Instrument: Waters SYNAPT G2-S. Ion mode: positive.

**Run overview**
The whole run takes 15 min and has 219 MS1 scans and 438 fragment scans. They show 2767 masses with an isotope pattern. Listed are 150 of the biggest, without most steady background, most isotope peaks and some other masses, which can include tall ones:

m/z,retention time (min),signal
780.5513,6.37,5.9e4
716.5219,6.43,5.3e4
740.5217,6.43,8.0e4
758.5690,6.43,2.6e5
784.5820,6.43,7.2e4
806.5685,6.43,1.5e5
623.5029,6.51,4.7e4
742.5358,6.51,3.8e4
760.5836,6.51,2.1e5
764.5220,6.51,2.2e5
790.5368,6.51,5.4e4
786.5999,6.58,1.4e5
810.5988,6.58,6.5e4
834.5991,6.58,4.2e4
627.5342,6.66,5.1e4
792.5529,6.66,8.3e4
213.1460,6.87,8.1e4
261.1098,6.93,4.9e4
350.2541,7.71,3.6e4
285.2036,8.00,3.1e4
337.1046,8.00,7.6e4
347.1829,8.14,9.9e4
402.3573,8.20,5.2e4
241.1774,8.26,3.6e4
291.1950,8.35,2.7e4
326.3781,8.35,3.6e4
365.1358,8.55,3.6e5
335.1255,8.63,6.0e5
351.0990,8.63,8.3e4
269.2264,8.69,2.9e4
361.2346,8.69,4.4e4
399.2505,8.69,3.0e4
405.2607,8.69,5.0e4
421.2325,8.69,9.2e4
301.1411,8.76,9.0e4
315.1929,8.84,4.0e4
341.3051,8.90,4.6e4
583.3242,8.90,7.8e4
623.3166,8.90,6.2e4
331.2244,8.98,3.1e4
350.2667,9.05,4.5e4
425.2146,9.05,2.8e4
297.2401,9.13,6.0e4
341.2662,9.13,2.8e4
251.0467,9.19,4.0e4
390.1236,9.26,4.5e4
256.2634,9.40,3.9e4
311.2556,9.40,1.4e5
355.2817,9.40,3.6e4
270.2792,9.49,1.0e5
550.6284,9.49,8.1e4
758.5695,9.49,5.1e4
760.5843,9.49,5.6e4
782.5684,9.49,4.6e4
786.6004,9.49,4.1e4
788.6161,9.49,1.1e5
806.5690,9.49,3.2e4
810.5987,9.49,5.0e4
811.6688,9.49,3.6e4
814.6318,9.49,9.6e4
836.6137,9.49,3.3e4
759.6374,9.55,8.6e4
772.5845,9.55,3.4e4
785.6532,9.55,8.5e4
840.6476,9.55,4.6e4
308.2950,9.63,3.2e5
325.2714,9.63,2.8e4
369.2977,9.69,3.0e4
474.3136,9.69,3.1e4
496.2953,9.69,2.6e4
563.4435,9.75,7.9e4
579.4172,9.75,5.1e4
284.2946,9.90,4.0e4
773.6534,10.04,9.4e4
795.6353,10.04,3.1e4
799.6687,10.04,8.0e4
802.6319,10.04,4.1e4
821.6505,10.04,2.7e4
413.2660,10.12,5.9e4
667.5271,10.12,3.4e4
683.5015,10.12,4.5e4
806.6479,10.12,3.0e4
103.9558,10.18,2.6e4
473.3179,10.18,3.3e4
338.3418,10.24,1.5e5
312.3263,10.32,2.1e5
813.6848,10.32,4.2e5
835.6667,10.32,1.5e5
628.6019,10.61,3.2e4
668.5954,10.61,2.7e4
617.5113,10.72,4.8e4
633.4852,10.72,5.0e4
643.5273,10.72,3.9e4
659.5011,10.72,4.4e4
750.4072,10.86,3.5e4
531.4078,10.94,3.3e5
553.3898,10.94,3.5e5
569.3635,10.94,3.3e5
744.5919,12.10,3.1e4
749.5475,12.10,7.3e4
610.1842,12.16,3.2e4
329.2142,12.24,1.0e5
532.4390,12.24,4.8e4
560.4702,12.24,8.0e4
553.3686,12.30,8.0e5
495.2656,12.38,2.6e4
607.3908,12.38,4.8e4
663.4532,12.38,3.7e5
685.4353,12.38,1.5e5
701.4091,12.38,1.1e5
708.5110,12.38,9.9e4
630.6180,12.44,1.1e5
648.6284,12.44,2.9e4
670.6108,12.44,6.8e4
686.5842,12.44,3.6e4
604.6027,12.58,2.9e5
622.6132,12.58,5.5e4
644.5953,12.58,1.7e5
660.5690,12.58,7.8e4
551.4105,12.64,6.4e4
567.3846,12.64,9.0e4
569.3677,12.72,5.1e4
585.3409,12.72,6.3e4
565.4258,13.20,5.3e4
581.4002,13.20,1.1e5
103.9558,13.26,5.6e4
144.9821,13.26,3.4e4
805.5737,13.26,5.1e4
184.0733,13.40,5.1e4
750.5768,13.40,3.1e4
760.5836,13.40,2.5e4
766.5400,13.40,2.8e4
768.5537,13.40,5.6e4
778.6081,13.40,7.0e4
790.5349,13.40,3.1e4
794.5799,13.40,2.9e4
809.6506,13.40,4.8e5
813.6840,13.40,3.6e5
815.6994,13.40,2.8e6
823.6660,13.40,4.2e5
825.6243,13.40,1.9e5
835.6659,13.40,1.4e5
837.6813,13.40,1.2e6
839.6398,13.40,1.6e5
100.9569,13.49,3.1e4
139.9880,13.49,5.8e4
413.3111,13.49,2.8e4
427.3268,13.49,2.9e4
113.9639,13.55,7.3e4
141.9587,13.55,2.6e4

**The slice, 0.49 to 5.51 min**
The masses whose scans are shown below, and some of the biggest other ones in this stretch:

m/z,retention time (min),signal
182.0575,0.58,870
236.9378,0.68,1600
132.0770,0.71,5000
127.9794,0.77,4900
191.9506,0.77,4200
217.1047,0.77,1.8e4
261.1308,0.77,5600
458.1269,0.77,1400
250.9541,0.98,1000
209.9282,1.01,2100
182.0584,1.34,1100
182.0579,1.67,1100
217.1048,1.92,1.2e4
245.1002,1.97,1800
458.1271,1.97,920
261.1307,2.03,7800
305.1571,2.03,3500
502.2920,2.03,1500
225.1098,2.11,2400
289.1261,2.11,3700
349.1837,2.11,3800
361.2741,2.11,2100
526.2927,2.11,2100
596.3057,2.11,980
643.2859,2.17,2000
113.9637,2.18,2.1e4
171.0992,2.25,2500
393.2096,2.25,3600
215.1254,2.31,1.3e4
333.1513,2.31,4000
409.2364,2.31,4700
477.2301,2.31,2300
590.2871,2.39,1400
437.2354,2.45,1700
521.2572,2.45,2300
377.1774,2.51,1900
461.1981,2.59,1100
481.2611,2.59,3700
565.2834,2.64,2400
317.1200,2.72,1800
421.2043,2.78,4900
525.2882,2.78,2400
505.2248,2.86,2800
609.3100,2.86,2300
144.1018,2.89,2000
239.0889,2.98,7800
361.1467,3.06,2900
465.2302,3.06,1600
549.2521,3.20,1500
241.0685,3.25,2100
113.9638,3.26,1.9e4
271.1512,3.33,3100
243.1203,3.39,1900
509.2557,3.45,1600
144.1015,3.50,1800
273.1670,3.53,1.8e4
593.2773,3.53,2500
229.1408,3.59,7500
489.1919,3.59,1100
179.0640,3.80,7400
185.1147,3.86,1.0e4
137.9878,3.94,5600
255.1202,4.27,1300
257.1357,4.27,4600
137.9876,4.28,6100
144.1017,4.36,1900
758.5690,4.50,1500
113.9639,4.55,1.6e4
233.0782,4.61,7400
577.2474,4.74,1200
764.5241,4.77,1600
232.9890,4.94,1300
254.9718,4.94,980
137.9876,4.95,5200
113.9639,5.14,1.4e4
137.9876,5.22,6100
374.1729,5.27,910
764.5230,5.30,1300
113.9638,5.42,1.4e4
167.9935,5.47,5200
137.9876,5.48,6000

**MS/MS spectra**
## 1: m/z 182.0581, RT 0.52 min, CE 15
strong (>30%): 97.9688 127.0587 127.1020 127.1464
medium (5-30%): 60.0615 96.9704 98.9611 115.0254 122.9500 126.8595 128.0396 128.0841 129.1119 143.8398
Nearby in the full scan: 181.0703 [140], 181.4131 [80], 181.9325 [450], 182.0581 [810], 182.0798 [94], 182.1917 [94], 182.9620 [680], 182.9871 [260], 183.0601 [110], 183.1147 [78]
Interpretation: Best ion formula, uncertain: C7H13KNO2+. This ion alone may not settle the call. Much of the strong signal is not assigned to this ion. The spectrum may be mixed.

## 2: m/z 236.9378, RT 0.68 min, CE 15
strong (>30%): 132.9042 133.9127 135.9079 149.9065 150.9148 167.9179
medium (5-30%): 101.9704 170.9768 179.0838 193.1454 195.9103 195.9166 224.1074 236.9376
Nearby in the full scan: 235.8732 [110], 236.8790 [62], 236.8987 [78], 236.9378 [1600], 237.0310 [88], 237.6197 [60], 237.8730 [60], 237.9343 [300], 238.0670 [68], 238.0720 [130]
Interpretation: Reads as inorganic or metal-containing ion. This scan alone may not settle the call.

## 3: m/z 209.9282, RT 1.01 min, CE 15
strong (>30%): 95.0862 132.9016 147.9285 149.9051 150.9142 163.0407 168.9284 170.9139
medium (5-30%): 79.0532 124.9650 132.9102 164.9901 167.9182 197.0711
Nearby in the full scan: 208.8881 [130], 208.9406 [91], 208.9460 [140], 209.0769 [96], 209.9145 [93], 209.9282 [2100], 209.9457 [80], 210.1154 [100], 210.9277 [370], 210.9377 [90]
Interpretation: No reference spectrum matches. Formula: undetermined. Mass differences fit C2H2O to 167.9182.

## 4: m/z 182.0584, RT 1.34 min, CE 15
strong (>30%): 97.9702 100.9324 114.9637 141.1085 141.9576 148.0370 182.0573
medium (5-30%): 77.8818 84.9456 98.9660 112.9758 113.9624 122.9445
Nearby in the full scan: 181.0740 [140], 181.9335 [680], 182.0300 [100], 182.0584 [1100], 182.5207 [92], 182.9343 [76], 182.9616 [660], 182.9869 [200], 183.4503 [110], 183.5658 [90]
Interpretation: Best ion formula, uncertain: C10H9NNaO+. This ion alone may not settle the call. Much of the strong signal is not assigned to this ion. The spectrum may be mixed.

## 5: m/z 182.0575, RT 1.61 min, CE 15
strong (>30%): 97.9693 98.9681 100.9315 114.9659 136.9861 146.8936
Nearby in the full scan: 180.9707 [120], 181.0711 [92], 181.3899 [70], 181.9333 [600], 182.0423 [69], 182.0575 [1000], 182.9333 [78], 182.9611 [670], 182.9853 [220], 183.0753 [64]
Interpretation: Best ion formula, uncertain: C7H13KNO2+. This ion alone may not settle the call. Much of the strong signal is not assigned to this ion. The spectrum may be mixed.

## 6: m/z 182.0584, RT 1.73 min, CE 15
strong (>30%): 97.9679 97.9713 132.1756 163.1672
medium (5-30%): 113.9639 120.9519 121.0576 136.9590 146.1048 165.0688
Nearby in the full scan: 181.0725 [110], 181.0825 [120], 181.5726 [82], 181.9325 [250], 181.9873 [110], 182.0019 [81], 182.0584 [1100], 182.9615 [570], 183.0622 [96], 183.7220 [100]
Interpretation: Best ion formula, uncertain: C7H13KNO2+. This ion alone may not settle the call. Much of the strong signal is not assigned to this ion. The spectrum may be mixed.

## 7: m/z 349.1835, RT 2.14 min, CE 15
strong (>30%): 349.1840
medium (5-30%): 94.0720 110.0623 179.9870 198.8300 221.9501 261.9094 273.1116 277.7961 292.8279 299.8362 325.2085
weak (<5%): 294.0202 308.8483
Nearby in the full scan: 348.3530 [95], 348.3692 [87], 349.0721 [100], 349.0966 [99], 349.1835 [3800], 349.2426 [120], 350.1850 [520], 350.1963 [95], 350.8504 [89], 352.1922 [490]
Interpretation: Best ion formula, uncertain: C14H30NaO8+. This ion alone may not settle the call.

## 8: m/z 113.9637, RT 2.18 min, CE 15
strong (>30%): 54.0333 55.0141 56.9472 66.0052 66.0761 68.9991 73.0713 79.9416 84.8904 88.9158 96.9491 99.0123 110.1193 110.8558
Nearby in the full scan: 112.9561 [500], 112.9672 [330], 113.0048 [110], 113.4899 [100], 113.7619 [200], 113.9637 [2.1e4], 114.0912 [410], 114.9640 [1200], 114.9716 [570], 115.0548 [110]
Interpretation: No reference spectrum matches. Formula: undetermined.

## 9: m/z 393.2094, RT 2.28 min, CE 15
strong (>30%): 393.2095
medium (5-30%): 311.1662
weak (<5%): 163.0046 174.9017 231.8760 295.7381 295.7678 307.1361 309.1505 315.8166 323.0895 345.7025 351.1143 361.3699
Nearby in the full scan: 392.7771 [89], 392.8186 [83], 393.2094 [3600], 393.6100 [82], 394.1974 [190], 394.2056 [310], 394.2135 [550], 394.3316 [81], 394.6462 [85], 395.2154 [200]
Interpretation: Best ion formula, uncertain: C16H34NaO9+. This ion alone may not settle the call.

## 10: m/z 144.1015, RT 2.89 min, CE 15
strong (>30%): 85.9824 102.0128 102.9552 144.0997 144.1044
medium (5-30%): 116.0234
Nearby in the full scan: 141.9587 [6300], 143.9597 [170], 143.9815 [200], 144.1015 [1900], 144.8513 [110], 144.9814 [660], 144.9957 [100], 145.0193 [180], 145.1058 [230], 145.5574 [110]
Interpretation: Best ion formula, uncertain: C7H14NO2+. Much of the strong signal is not assigned to this ion. The spectrum may be mixed.

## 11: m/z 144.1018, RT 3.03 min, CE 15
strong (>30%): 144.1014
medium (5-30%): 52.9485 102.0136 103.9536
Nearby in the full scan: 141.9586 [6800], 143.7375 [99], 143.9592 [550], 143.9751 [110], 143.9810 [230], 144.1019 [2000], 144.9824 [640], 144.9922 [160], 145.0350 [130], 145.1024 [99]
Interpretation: Best ion formula, uncertain: C7H14NO2+. The spectrum may be mixed.

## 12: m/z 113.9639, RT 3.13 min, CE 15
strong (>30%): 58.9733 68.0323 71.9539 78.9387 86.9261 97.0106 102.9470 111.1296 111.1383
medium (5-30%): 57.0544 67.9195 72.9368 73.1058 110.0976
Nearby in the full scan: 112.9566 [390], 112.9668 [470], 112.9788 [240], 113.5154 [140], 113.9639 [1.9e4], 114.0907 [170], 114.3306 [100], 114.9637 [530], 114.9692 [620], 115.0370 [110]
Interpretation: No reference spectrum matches. Formula: undetermined. Mass differences fit C2H2O to 71.9539.

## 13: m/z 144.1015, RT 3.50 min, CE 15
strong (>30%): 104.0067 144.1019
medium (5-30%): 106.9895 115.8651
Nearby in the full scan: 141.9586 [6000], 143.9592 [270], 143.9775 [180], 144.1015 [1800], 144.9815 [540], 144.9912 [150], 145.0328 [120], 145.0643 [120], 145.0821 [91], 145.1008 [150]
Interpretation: Best ion formula, uncertain: C7H14NO2+. The spectrum may be mixed.

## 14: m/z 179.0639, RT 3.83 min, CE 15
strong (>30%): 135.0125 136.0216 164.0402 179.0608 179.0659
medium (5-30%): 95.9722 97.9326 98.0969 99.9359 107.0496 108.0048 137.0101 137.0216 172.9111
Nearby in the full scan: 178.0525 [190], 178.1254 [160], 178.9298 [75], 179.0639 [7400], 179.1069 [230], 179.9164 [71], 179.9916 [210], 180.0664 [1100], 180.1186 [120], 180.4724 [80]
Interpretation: Best ion formula, uncertain: C9H11N2S+. This spectrum alone may not be enough to confirm it.
Ranked candidates for C9H10N2S [M+H]+: N,N-dimethyl-1,3-benzothiazol-2-amine, CN(C)c1nc2ccccc2s1, p=0.35 | something else, p=0.65
Peaks: 179.0659 C9H11N2S+ (precursor) | 136.0216 C7H6NS+ (C2H5N lost)

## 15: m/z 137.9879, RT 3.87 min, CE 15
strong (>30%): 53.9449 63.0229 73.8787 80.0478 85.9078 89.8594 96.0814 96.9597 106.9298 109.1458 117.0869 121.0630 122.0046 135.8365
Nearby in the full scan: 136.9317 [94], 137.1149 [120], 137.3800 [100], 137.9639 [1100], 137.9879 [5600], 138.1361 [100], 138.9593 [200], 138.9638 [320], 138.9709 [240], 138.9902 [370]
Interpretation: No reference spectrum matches. Formula: undetermined.

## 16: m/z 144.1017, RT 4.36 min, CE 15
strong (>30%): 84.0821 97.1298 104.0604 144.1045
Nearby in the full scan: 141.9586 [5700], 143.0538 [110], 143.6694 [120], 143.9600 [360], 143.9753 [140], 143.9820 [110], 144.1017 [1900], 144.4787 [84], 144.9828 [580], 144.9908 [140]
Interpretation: Best ion formula, uncertain: C7H14NO2+. Much of the strong signal is not assigned to this ion. The spectrum may be mixed.

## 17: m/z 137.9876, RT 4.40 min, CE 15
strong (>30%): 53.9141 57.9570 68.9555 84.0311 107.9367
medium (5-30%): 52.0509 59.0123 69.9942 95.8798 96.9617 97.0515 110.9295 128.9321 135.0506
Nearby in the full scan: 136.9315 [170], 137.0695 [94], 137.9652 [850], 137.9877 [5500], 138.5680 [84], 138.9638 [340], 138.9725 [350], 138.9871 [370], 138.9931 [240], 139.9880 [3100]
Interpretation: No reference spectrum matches. Formula: undetermined.

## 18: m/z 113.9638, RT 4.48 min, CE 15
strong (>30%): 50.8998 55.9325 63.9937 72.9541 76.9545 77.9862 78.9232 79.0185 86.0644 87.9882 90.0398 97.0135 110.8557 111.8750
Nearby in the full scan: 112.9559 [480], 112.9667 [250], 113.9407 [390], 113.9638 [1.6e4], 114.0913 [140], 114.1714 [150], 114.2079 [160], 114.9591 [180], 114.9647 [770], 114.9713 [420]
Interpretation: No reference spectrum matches. Formula: undetermined. Mass differences fit HCl to 77.9862.

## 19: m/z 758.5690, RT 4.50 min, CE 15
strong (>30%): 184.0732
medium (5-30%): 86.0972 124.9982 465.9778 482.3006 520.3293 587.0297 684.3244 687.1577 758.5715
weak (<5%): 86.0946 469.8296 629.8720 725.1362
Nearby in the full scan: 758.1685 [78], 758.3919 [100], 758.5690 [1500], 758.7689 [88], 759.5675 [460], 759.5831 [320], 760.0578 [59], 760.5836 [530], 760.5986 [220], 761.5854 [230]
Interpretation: Level 3: PC 34:2 | C42H80NO8P | [M+H]+.
Peaks: 758.5715 C42H81NO8P+ (precursor) | 184.0732 C5H15NO4P+ | 86.0972 C5H12N+

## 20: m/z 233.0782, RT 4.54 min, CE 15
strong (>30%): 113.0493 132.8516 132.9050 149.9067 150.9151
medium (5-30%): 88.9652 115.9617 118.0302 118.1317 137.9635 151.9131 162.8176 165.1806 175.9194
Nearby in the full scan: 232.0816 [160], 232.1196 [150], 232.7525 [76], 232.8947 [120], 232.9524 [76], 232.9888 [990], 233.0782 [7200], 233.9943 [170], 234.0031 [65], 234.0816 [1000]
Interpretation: Best ion formula, uncertain: C11H14NaO4+. This ion alone may not settle the call. Much of the strong signal is not assigned to this ion.

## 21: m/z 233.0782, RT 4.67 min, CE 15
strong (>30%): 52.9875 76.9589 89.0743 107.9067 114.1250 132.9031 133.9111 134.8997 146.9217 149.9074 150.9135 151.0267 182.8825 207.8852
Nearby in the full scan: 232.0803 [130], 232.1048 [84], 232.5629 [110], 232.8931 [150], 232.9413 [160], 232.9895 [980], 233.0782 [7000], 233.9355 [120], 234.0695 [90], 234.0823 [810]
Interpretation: Best ion formula, uncertain: C11H14NaO4+. This ion alone may not settle the call. Much of the strong signal is not assigned to this ion.

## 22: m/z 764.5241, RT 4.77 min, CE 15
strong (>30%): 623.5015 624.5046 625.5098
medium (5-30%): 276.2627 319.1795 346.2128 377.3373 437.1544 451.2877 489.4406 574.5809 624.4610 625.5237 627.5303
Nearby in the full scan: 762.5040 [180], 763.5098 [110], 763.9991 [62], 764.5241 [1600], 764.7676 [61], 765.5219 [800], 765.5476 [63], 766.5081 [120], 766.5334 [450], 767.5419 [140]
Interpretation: Level 3: PE 38:6 | C43H74NO8P | [M+H]+.
Peaks: 625.5237 C41H69O4+ | 489.4406 C29H62O3P+ | 346.2128 C17H33NO4P+

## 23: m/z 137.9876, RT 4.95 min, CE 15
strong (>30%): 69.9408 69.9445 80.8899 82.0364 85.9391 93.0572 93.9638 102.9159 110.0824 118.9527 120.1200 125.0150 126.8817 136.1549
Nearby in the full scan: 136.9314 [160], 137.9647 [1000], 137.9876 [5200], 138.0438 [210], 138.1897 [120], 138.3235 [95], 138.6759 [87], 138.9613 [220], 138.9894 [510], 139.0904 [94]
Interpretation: Reads as inorganic or metal-containing ion. This scan alone may not settle the call.

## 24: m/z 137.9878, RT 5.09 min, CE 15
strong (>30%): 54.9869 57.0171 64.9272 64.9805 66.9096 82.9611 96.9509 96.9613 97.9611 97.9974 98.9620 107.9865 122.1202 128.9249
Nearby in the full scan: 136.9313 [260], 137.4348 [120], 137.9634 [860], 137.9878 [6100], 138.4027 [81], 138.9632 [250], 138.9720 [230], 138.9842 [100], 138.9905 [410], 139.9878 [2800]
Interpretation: Reads as inorganic or metal-containing ion. This scan alone may not settle the call.

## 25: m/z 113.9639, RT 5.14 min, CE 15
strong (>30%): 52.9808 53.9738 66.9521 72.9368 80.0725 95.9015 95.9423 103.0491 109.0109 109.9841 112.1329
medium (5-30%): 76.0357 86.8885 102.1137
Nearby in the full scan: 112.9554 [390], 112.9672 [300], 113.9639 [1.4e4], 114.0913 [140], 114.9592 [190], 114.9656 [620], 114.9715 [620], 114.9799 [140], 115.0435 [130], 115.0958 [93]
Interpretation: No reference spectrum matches. Formula: undetermined.

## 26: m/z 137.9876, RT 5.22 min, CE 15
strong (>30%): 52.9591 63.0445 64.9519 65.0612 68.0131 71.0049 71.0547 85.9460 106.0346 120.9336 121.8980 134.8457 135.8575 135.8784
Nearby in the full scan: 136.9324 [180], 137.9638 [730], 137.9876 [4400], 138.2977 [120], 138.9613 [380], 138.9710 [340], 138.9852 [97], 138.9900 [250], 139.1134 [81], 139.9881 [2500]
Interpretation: Reads as inorganic or metal-containing ion. This scan alone may not settle the call.

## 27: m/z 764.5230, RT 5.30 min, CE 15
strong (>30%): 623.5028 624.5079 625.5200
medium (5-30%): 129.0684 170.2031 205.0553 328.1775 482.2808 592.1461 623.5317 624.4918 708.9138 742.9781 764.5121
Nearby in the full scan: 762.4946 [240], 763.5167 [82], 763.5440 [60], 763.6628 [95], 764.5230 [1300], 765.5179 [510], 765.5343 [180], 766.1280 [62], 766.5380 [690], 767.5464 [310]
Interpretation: phosphatidylethanolamine; PE 38:6; C43H74NO8P; [M+H]+.
Peaks: 625.5200 C41H69O4+ | 623.5028 C41H67O4+

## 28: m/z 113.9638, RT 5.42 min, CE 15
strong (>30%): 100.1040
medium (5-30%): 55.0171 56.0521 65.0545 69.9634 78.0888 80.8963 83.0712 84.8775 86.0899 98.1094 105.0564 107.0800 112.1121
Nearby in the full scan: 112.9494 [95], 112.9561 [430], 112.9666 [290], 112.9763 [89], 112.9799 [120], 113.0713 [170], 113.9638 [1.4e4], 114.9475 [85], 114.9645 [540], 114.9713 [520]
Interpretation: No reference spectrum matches. Formula: undetermined.

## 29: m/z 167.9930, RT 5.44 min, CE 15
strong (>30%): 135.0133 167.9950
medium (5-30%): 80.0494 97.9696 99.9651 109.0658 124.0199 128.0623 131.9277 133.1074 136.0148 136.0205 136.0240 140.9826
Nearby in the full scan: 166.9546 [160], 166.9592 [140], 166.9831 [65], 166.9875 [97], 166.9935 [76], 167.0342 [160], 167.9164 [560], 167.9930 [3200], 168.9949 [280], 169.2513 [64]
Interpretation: [M+H]+ of C7H5NS2; best candidate, uncertain: 2-Mercaptobenzothiazole, Sc1nc2ccccc2s1. Class: Benzothiazoles.
Ranked candidates for C7H5NS2 [M+H]+: 2-Mercaptobenzothiazole, Sc1nc2ccccc2s1, p=0.64 | something else, p=0.36
Peaks: 167.9950 C7H6NS2+ (precursor) | 140.9826 C6H5S2+ (HCN lost) | 136.0205 C7H6NS+ (S lost)

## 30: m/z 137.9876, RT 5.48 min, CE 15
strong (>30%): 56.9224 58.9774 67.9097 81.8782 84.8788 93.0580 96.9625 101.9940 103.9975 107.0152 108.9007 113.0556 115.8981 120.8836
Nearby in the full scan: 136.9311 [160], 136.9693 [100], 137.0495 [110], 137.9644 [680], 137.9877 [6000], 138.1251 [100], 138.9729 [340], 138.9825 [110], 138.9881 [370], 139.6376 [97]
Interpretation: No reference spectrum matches. Formula: undetermined.

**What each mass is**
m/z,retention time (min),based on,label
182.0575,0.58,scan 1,tentatively C7H13KNO2+ (the spectrum may be mixed)
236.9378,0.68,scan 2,probably an inorganic or metal-containing ion
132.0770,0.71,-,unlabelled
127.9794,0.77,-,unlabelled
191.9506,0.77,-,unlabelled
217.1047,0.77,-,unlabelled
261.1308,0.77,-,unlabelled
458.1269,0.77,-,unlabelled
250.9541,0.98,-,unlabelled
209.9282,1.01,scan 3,unlabelled
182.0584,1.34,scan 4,tentatively C10H9NNaO+ (the spectrum may be mixed)
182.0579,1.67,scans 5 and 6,tentatively C7H13KNO2+ (the spectrum may be mixed)
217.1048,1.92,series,"likely an ethoxylated polymer, in a series with steps of C2H4O"
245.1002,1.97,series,"likely an ethoxylated polymer, in a series with steps of C2H4O"
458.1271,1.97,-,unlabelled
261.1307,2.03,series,"likely an ethoxylated polymer, in a series with steps of C2H4O"
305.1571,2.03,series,"likely an ethoxylated polymer, in a series with steps of C2H4O"
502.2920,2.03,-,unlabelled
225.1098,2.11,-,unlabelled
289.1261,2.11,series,"likely an ethoxylated polymer, in a series with steps of C2H4O"
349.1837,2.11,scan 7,"tentatively C14H30NaO8+, in a PEG-type series, so probably a contaminant"
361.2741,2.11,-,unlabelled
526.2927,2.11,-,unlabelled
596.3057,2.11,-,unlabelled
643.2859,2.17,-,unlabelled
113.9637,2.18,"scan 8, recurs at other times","unlabelled (perhaps background, or a peak's tail)"
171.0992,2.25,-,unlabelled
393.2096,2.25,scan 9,"tentatively C16H34NaO9+, in a PEG-type series, so probably a contaminant"
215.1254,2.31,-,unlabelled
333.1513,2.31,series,"likely an ethoxylated polymer, in a series with steps of C2H4O"
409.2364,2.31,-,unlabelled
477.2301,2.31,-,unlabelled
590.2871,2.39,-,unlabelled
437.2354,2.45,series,"likely an ethoxylated polymer, in a series with steps of C2H4O"
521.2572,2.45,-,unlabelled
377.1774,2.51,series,"likely an ethoxylated polymer, in a series with steps of C2H4O"
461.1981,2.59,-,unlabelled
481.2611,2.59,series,"likely an ethoxylated polymer, in a series with steps of C2H4O"
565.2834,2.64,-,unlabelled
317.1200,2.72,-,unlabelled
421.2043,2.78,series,"likely an ethoxylated polymer, in a series with steps of C2H4O"
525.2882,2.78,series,"likely an ethoxylated polymer, in a series with steps of C2H4O"
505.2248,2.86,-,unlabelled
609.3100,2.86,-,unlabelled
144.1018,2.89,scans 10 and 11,tentatively C7H14NO2+ (the spectrum may be mixed)
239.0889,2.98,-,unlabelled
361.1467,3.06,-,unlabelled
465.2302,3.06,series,"likely an ethoxylated polymer, in a series with steps of C2H4O"
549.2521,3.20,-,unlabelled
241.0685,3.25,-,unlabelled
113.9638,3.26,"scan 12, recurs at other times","unlabelled (perhaps background, or a peak's tail)"
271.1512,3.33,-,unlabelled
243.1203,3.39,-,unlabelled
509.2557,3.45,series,"likely an ethoxylated polymer, in a series with steps of C2H4O"
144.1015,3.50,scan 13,tentatively C7H14NO2+ (the spectrum may be mixed)
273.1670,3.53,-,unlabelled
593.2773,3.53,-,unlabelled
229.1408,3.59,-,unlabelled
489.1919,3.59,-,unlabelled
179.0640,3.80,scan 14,tentatively C9H11N2S+
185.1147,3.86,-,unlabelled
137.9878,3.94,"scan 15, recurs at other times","unlabelled (perhaps background, or a peak's tail)"
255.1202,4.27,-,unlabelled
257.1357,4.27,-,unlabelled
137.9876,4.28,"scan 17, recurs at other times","unlabelled (perhaps background, or a peak's tail)"
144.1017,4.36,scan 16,tentatively C7H14NO2+ (the spectrum may be mixed)
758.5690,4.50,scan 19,"PC 34:2, C42H80NO8P [M+H]+"
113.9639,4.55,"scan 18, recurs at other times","unlabelled (perhaps background, or a peak's tail)"
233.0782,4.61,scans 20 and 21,tentatively C11H14NaO4+ (the spectrum may be mixed)
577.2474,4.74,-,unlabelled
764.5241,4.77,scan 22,"PE 38:6, C43H74NO8P [M+H]+"
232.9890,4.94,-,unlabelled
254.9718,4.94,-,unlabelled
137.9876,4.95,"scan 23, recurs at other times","probably an inorganic or metal-containing ion (perhaps background, or a peak's tail)"
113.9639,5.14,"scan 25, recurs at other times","unlabelled (perhaps background, or a peak's tail)"
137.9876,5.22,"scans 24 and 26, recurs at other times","probably an inorganic or metal-containing ion (perhaps background, or a peak's tail)"
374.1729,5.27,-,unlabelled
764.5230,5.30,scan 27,"PE 38:6, C43H74NO8P [M+H]+"
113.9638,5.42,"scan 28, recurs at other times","unlabelled (perhaps background, or a peak's tail)"
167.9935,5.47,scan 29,"tentatively 2-Mercaptobenzothiazole, C7H5NS2 [M+H]+, usually a lab contaminant"
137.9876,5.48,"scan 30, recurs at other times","unlabelled (perhaps background, or a peak's tail)"